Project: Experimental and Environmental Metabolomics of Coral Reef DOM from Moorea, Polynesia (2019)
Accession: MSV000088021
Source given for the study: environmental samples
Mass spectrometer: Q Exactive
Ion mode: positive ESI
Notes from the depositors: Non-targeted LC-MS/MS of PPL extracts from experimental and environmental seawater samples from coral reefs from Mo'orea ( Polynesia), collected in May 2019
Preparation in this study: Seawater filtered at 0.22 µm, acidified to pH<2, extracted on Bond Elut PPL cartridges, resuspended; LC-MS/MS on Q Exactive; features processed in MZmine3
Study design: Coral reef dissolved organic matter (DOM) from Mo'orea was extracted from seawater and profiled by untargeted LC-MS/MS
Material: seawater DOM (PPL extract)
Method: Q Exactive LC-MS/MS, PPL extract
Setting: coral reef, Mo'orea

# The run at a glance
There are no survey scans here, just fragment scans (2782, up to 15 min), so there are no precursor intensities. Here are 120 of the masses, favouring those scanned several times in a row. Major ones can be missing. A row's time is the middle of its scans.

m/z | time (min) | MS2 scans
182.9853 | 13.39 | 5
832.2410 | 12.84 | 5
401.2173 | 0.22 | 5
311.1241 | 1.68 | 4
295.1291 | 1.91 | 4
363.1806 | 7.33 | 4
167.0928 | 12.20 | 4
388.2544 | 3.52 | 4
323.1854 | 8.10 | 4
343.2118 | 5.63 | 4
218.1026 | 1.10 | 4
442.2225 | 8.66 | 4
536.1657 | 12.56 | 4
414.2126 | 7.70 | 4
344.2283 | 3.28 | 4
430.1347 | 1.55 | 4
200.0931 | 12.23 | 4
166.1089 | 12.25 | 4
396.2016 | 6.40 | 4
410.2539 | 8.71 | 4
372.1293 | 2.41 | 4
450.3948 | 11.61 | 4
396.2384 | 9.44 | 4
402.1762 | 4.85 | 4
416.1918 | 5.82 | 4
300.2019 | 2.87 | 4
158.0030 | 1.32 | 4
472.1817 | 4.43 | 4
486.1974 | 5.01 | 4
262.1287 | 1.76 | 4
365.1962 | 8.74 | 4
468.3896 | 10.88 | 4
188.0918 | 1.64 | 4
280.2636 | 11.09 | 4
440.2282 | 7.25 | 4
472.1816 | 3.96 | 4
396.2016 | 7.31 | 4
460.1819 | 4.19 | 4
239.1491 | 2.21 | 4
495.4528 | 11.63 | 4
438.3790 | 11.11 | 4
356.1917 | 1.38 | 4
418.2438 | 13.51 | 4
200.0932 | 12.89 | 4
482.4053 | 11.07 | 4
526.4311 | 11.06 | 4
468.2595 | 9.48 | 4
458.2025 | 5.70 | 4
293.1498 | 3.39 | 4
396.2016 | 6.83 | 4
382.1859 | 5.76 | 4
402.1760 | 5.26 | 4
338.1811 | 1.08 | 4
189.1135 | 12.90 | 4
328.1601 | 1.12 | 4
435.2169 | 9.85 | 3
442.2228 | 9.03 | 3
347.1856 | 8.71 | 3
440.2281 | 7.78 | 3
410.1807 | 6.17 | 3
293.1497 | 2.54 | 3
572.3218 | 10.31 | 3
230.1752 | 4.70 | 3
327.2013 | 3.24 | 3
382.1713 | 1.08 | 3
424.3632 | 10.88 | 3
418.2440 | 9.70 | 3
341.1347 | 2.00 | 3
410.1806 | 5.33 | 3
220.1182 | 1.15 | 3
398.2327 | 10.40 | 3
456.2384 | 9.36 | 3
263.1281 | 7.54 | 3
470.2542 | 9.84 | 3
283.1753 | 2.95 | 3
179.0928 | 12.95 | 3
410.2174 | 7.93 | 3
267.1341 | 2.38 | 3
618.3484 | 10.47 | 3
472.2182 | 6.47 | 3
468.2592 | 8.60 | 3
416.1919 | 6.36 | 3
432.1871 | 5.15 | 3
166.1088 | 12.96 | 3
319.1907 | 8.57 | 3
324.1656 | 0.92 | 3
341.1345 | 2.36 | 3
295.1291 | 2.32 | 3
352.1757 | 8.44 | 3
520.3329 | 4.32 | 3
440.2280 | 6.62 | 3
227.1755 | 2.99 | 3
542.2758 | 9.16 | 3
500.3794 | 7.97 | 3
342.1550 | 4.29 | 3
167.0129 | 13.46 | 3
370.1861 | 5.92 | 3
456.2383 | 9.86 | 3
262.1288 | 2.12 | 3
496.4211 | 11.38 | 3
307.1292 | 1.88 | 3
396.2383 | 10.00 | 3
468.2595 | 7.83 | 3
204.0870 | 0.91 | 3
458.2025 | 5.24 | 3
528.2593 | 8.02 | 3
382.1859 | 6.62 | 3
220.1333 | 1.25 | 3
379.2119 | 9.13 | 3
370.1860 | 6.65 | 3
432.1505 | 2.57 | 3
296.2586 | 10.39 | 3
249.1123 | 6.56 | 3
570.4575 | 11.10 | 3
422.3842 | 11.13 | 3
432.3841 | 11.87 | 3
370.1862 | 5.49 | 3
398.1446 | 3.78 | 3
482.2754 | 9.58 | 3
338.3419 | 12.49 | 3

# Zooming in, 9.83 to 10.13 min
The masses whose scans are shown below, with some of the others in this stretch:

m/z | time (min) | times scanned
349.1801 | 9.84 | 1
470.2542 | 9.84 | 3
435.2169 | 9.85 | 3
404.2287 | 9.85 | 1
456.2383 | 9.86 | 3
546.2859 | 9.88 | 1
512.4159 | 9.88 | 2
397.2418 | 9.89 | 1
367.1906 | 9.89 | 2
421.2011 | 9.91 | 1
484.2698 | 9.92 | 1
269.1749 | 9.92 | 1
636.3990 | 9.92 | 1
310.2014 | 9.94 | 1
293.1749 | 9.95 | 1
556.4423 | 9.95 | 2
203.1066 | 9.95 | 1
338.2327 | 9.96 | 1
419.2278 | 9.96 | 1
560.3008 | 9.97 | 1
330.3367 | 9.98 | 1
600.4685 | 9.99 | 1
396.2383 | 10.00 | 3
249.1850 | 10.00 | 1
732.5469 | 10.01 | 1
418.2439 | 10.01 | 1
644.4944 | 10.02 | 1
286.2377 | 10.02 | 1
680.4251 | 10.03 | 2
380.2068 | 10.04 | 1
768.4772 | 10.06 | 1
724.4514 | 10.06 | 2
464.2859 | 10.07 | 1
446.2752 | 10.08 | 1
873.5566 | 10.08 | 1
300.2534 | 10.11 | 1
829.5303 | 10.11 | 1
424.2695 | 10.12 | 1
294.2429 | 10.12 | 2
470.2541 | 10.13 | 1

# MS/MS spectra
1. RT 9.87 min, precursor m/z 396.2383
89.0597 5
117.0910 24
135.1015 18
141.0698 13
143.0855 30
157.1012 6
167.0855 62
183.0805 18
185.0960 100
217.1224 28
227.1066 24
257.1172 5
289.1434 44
C21H34NO6+; most likely C21H30O6 as [M+NH4]+. No structure assigned.
Peaks: 117.0910 = C6H13O2+ | 135.1015 = C6H15O3+ | 141.0698 = C11H9+ | 143.0855 = C11H11+ | 157.1012 = C12H13+ | 167.0855 = C13H11+ | 183.0805 = C13H11O+ | 185.0960 = C13H13O+ | 217.1224 = C14H17O2+

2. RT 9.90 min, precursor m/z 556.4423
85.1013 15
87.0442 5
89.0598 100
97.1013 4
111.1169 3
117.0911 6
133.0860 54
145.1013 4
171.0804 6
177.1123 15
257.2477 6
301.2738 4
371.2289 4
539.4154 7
The ion is C28H62NO9+. Likely class: Organooxygen compounds.
Peaks: 85.1013 = C6H13+ | 87.0442 = C4H7O2+ | 89.0598 = C4H9O2+ | 97.1013 = C7H13+ | 117.0911 = C6H13O2+ | 133.0860 = C6H13O3+ | 171.0804 = C12H11O+ | 177.1123 = C8H17O4+ | 257.2477 = C16H33O2+ | 539.4154 = C28H59O9+

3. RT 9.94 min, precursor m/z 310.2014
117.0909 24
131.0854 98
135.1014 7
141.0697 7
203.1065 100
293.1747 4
C17H28NO4+; most likely C17H24O4 as [M+NH4]+. No structure assigned.
Peaks: 117.0909 = C6H13O2+ | 131.0854 = C10H11+ | 135.1014 = C6H15O3+ | 141.0697 = C11H9+

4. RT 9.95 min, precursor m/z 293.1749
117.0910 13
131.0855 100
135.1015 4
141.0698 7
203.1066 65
Appears at about the same time as scan 3, and together they fit one molecule, C17H24O4, as [M+NH4]+ there and [M+H]+ here. That would make the ion C17H25O4+.
Peaks: 117.0910 = C6H13O2+ | 131.0855 = C10H11+ | 141.0698 = C11H9+ | 203.1066 = C13H15O2+

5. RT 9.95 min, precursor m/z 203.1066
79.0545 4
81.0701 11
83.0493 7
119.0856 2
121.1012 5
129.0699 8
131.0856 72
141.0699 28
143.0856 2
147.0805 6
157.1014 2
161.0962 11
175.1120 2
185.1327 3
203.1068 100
The ion is C13H15O2+.
Peaks: 79.0545 = C6H7+ | 81.0701 = C6H9+ | 83.0493 = C5H7O+ | 121.1012 = C9H13+ | 129.0699 = C10H9+ | 131.0856 = C10H11+ | 141.0699 = C11H9+ | 147.0805 = C10H11O+ | 161.0962 = C11H13O+ | 203.1068 = C13H15O2+ precursor

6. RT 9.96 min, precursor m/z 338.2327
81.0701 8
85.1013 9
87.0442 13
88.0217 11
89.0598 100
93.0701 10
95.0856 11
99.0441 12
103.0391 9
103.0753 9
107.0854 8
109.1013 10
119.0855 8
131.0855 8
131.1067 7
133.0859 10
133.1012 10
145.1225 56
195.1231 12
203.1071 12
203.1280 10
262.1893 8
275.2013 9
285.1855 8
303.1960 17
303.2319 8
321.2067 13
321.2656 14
C19H32NO4+; most likely C19H28O4 as [M+NH4]+. No structure assigned.
Peaks: 81.0701 = C6H9+ | 85.1013 = C6H13+ | 87.0442 = C4H7O2+ | 93.0701 = C7H9+ | 95.0856 = C7H11+ | 99.0441 = C5H7O2+ | 103.0391 = C4H7O3+ | 103.0753 = C5H11O2+ | 107.0854 = C8H11+ | 109.1013 = C8H13+ | 119.0855 = C9H11+ | 131.0855 = C10H11+ | 131.1067 = C7H15O2+ | 133.1012 = C10H13+ | 145.1225 = C8H17O2+ | 203.1280 = C10H19O4+ | 275.2013 = C18H27O2+ | 285.1855 = C19H25O2+ | 303.1960 = C19H27O3+ | 321.2067 = C19H29O4+

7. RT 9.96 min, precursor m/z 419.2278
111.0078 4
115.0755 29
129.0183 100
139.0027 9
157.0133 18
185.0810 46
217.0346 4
Tentatively CCCCOC(=O)COC(=O)CC(O)(CC(=O)OCCCC)C(=O)OCCCC or a related isomer (C20H34O9, [M+H]+). Likely class: Carboxylic acids and derivatives.
Peaks: 111.0078 = C5H3O3+ | 115.0755 = C6H11O2+ | 129.0183 = C5H5O4+ | 157.0133 = C6H5O5+ | 185.0810 = C9H13O4+

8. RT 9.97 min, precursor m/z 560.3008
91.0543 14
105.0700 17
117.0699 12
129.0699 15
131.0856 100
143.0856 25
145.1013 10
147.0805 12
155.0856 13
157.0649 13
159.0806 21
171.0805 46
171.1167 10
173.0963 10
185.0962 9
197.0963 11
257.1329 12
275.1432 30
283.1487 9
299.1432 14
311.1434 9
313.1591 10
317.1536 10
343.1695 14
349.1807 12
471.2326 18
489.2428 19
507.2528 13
C34H42NO6+; most likely C34H38O6 as [M+NH4]+. No structure assigned.
Peaks: 91.0543 = C7H7+ | 105.0700 = C8H9+ | 117.0699 = C9H9+ | 129.0699 = C10H9+ | 131.0856 = C10H11+ | 143.0856 = C11H11+ | 145.1013 = C11H13+ | 147.0805 = C10H11O+ | 155.0856 = C12H11+ | 157.0649 = C11H9O+ | 159.0806 = C11H11O+ | 171.0805 = C12H11O+ | 171.1167 = C13H15+ | 173.0963 = C12H13O+ | 185.0962 = C13H13O+ | 197.0963 = C14H13O+ | 257.1329 = C20H17+ | 275.1432 = C20H19O+ | 283.1487 = C22H19+ | 299.1432 = C22H19O+ | 311.1434 = C23H19O+ | 313.1591 = C23H21O+ | 317.1536 = C22H21O2+ | 343.1695 = C24H23O2+ | 349.1807 = C23H25O3+ | 471.2326 = C34H31O2+ | 489.2428 = C34H33O3+ | 507.2528 = C34H35O4+

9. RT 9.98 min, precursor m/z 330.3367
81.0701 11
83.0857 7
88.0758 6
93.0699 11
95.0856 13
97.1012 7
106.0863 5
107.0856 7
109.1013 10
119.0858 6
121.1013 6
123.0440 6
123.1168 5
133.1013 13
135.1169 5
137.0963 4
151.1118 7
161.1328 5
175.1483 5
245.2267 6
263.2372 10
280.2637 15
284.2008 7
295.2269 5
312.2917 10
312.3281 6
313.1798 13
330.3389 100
Tentative composition C20H44NO2+. A better scan would help confirm this.

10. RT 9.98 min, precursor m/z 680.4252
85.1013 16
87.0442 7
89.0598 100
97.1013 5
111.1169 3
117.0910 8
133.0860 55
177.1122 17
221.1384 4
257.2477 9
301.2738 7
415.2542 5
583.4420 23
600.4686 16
Tentatively CCCCCCCCCCCCOCCOCCOCCOCCOCCOCCOCCOCCOCCOS(=O)(=O)O or a related isomer (C30H62O13S, [M+NH4]+). Likely class: Organic sulfuric acids and derivatives.
Peaks: 85.1013 = C6H13+ | 87.0442 = C4H7O2+ | 89.0598 = C4H9O2+ | 97.1013 = C7H13+ | 117.0910 = C6H13O2+ | 133.0860 = C6H13O3+ | 177.1122 = C8H17O4+ | 257.2477 = C16H33O2+ | 301.2738 = C18H37O3+ | 415.2542 = C18H39O10+ | 583.4420 = C30H63O10+

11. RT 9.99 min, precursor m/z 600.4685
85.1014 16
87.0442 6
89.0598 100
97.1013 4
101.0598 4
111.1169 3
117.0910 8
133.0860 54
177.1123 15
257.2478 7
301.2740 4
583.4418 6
The ion is C30H66NO10+. Likely class: Organooxygen compounds.
Peaks: 85.1014 = C6H13+ | 87.0442 = C4H7O2+ | 89.0598 = C4H9O2+ | 97.1013 = C7H13+ | 101.0598 = C5H9O2+ | 117.0910 = C6H13O2+ | 133.0860 = C6H13O3+ | 177.1123 = C8H17O4+ | 257.2478 = C16H33O2+ | 583.4418 = C30H63O10+

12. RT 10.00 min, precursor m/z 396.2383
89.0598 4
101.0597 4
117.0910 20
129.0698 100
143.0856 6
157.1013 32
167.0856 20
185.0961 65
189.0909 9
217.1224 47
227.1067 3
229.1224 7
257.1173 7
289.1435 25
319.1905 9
C21H34NO6+; most likely C21H30O6 as [M+NH4]+. No structure assigned.
Peaks: 117.0910 = C6H13O2+ | 129.0698 = C10H9+ | 143.0856 = C11H11+ | 157.1013 = C12H13+ | 167.0856 = C13H11+ | 185.0961 = C13H13O+ | 189.0909 = C12H13O2+ | 217.1224 = C14H17O2+ | 319.1905 = C19H27O4+

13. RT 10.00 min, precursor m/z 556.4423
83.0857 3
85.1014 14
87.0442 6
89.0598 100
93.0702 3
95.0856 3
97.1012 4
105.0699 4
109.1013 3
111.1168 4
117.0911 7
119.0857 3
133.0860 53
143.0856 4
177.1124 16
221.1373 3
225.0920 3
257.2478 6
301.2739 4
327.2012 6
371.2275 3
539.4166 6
Tentatively Octaethylene glycol monododecyl ether, CCCCCCCCCCCCOCCOCCOCCOCCOCCOCCOCCOCCO or a related isomer (C28H58O9, [M+NH4]+). Likely class: Organooxygen compounds.
Peaks: 85.1014 = C6H13+ | 87.0442 = C4H7O2+ | 89.0598 = C4H9O2+ | 97.1012 = C7H13+ | 117.0911 = C6H13O2+ | 133.0860 = C6H13O3+ | 177.1124 = C8H17O4+ | 257.2478 = C16H33O2+ | 327.2012 = C14H31O8+ | 539.4166 = C28H59O9+

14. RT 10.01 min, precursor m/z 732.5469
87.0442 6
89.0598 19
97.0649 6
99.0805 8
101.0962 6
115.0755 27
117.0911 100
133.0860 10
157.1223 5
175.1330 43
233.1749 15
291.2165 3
Tentatively PPG (12), CC(O)COC(C)COC(C)COC(C)COC(C)COC(C)COC(C)COC(C)COC(C)COC(C)COC(C)COC(C)CO (C36H74O13, [M+NH4]+). Likely class: Organooxygen compounds.
Peaks: 87.0442 = C4H7O2+ | 89.0598 = C4H9O2+ | 97.0649 = C6H9O+ | 99.0805 = C6H11O+ | 101.0962 = C6H13O+ | 115.0755 = C6H11O2+ | 117.0911 = C6H13O2+ | 133.0860 = C6H13O3+ | 157.1223 = C9H17O2+ | 175.1330 = C9H19O3+ | 233.1749 = C12H25O4+
Possible structures for C36H74O13 [M+NH4]+ (probability): 68% PPG (12), CC(O)COC(C)COC(C)COC(C)COC(C)COC(C)COC(C)COC(C)COC(C)COC(C)COC(C)COC(C)CO | 5% OCCCOCCCOCCCOCCCOCCCOCCCOCCCOCCCOCCCOCCCOCCCOCCCO | 27% not listed

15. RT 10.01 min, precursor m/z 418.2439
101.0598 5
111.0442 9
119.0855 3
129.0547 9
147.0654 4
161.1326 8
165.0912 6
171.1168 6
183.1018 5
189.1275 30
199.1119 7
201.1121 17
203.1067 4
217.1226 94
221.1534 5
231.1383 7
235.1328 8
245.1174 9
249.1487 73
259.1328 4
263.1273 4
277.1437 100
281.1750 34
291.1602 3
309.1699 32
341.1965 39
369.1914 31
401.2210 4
C20H36NO8+; most likely C20H32O8 as [M+NH4]+. No structure assigned.
Peaks: 101.0598 = C5H9O2+ | 111.0442 = C6H7O2+ | 129.0547 = C6H9O3+ | 147.0654 = C6H11O4+ | 161.1326 = C12H17+ | 165.0912 = C10H13O2+ | 171.1168 = C13H15+ | 183.1018 = C10H15O3+ | 189.1275 = C13H17O+ | 199.1119 = C14H15O+ | 201.1121 = C10H17O4+ | 203.1067 = C13H15O2+ | 217.1226 = C14H17O2+ | 221.1534 = C14H21O2+ | 281.1750 = C16H25O4+ | 309.1699 = C17H25O5+ | 341.1965 = C18H29O6+ | 369.1914 = C19H29O7+

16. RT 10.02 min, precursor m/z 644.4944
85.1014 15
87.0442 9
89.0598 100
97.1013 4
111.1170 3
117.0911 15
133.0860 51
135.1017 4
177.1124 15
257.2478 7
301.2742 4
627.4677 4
The ion is C32H70NO11+. Likely class: Organooxygen compounds.
Peaks: 85.1014 = C6H13+ | 87.0442 = C4H7O2+ | 89.0598 = C4H9O2+ | 97.1013 = C7H13+ | 117.0911 = C6H13O2+ | 133.0860 = C6H13O3+ | 177.1124 = C8H17O4+ | 257.2478 = C16H33O2+

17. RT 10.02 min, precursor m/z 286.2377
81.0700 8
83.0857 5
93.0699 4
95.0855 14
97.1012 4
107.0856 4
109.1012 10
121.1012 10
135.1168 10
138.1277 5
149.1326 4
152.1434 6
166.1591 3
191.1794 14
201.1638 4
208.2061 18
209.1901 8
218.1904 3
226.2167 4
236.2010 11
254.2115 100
The ion is C16H32NO3+.
Peaks: 81.0700 = C6H9+ | 83.0857 = C6H11+ | 95.0855 = C7H11+ | 97.1012 = C7H13+ | 107.0856 = C8H11+ | 109.1012 = C8H13+ | 121.1012 = C9H13+ | 135.1168 = C10H15+ | 138.1277 = C9H16N+ | 152.1434 = C10H18N+ | 191.1794 = C14H23+ | 208.2061 = C14H26N+ | 209.1901 = C14H25O+ | 236.2010 = C15H26NO+ | 254.2115 = C15H28NO2+

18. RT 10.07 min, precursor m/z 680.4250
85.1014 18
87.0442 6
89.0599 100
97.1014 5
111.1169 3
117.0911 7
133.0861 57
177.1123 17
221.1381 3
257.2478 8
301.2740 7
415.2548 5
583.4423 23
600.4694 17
Tentatively CCCCCCCCCCCCOCCOCCOCCOCCOCCOCCOCCOCCOCCOS(=O)(=O)O or a related isomer (C30H62O13S, [M+NH4]+). Likely class: Organic sulfuric acids and derivatives.
Peaks: 85.1014 = C6H13+ | 87.0442 = C4H7O2+ | 89.0599 = C4H9O2+ | 97.1014 = C7H13+ | 117.0911 = C6H13O2+ | 133.0861 = C6H13O3+ | 177.1123 = C8H17O4+ | 257.2478 = C16H33O2+ | 301.2740 = C18H37O3+ | 415.2548 = C18H39O10+ | 583.4423 = C30H63O10+

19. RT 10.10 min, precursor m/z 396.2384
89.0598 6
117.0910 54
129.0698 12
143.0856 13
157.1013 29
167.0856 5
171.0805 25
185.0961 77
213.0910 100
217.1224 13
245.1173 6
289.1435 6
C21H34NO6+; most likely C21H30O6 as [M+NH4]+. No structure assigned.
Peaks: 117.0910 = C6H13O2+ | 129.0698 = C10H9+ | 143.0856 = C11H11+ | 157.1013 = C12H13+ | 167.0856 = C13H11+ | 171.0805 = C12H11O+ | 185.0961 = C13H13O+ | 213.0910 = C14H13O2+ | 217.1224 = C14H17O2+

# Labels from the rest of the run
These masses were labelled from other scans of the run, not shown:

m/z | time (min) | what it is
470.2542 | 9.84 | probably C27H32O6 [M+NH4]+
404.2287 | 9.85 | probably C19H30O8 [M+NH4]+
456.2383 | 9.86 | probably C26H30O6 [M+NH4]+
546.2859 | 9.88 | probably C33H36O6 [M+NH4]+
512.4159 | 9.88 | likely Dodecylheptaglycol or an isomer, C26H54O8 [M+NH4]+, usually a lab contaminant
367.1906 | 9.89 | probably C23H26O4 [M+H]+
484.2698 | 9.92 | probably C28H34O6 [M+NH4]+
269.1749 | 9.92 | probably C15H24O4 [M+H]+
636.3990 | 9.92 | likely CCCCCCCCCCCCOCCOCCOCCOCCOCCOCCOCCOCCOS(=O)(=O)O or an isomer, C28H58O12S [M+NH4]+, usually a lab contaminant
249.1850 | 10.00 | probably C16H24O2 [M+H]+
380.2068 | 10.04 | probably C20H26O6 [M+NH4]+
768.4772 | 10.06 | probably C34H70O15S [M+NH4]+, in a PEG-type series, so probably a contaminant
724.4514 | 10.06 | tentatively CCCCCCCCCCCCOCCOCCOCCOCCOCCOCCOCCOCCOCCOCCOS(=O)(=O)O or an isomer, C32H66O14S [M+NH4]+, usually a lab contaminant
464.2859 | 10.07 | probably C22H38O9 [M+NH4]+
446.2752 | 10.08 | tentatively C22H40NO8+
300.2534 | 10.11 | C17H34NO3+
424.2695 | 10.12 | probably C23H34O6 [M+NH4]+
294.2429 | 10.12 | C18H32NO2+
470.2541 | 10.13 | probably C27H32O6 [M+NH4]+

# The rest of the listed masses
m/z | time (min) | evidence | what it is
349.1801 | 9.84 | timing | probably [M+H-H2O]+ of the molecule that gives 367.1906 (C23H26O4)
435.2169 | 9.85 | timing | probably [M+H-H2O]+ of the molecule that gives 470.2542 (C27H32O6)
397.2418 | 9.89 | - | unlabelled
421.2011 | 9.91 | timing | probably [M+H-H2O]+ of the molecule that gives 456.2383 (C26H30O6)
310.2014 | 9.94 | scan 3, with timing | probably [M+NH4]+ of the molecule that gives 293.1749 (C17H24O4)
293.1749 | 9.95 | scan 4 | probably C17H24O4 [M+H]+
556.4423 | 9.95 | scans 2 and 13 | tentatively Octaethylene glycol monododecyl ether or an isomer, C28H58O9 [M+NH4]+, usually a lab contaminant
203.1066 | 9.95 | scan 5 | C13H15O2+
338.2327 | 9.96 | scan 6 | probably C19H28O4 [M+NH4]+
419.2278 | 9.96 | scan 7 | tentatively CCCCOC(=O)COC(=O)CC(O)(CC(=O)OCCCC)C(=O)OCCCC or an isomer, C20H34O9 [M+H]+, usually a lab contaminant
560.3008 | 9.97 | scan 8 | probably C34H38O6 [M+NH4]+
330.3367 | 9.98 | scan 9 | tentatively C20H44NO2+
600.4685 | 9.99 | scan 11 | C30H66NO10+, in a PEG-type series, so probably a contaminant
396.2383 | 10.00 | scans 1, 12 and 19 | probably C21H30O6 [M+NH4]+
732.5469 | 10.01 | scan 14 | tentatively PPG (12), C36H74O13 [M+NH4]+, usually a lab contaminant
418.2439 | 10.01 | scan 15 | probably C20H32O8 [M+NH4]+
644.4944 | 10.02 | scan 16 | C32H70NO11+, in a PEG-type series, so probably a contaminant
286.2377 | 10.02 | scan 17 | C16H32NO3+
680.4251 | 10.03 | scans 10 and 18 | tentatively CCCCCCCCCCCCOCCOCCOCCOCCOCCOCCOCCOCCOCCOS(=O)(=O)O or an isomer, C30H62O13S [M+NH4]+, usually a lab contaminant
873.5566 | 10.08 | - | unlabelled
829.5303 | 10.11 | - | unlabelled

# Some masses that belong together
- At 9.84 min, 2 masses probably come from one molecule, C27H32O6: 470.2542 [M+NH4]+ and 435.2169 [M+H-H2O]+.
- At 9.86 min, 2 masses probably come from one molecule, C26H30O6: 456.2383 [M+NH4]+ and 421.2011 [M+H-H2O]+.
- At 9.89 min, 2 masses probably come from one molecule, C23H26O4: 367.1906 [M+H]+ and 349.1801 [M+H-H2O]+.
- At 9.95 min, 2 masses probably come from one molecule, C17H24O4: 293.1749 [M+H]+ and 310.2014 [M+NH4]+.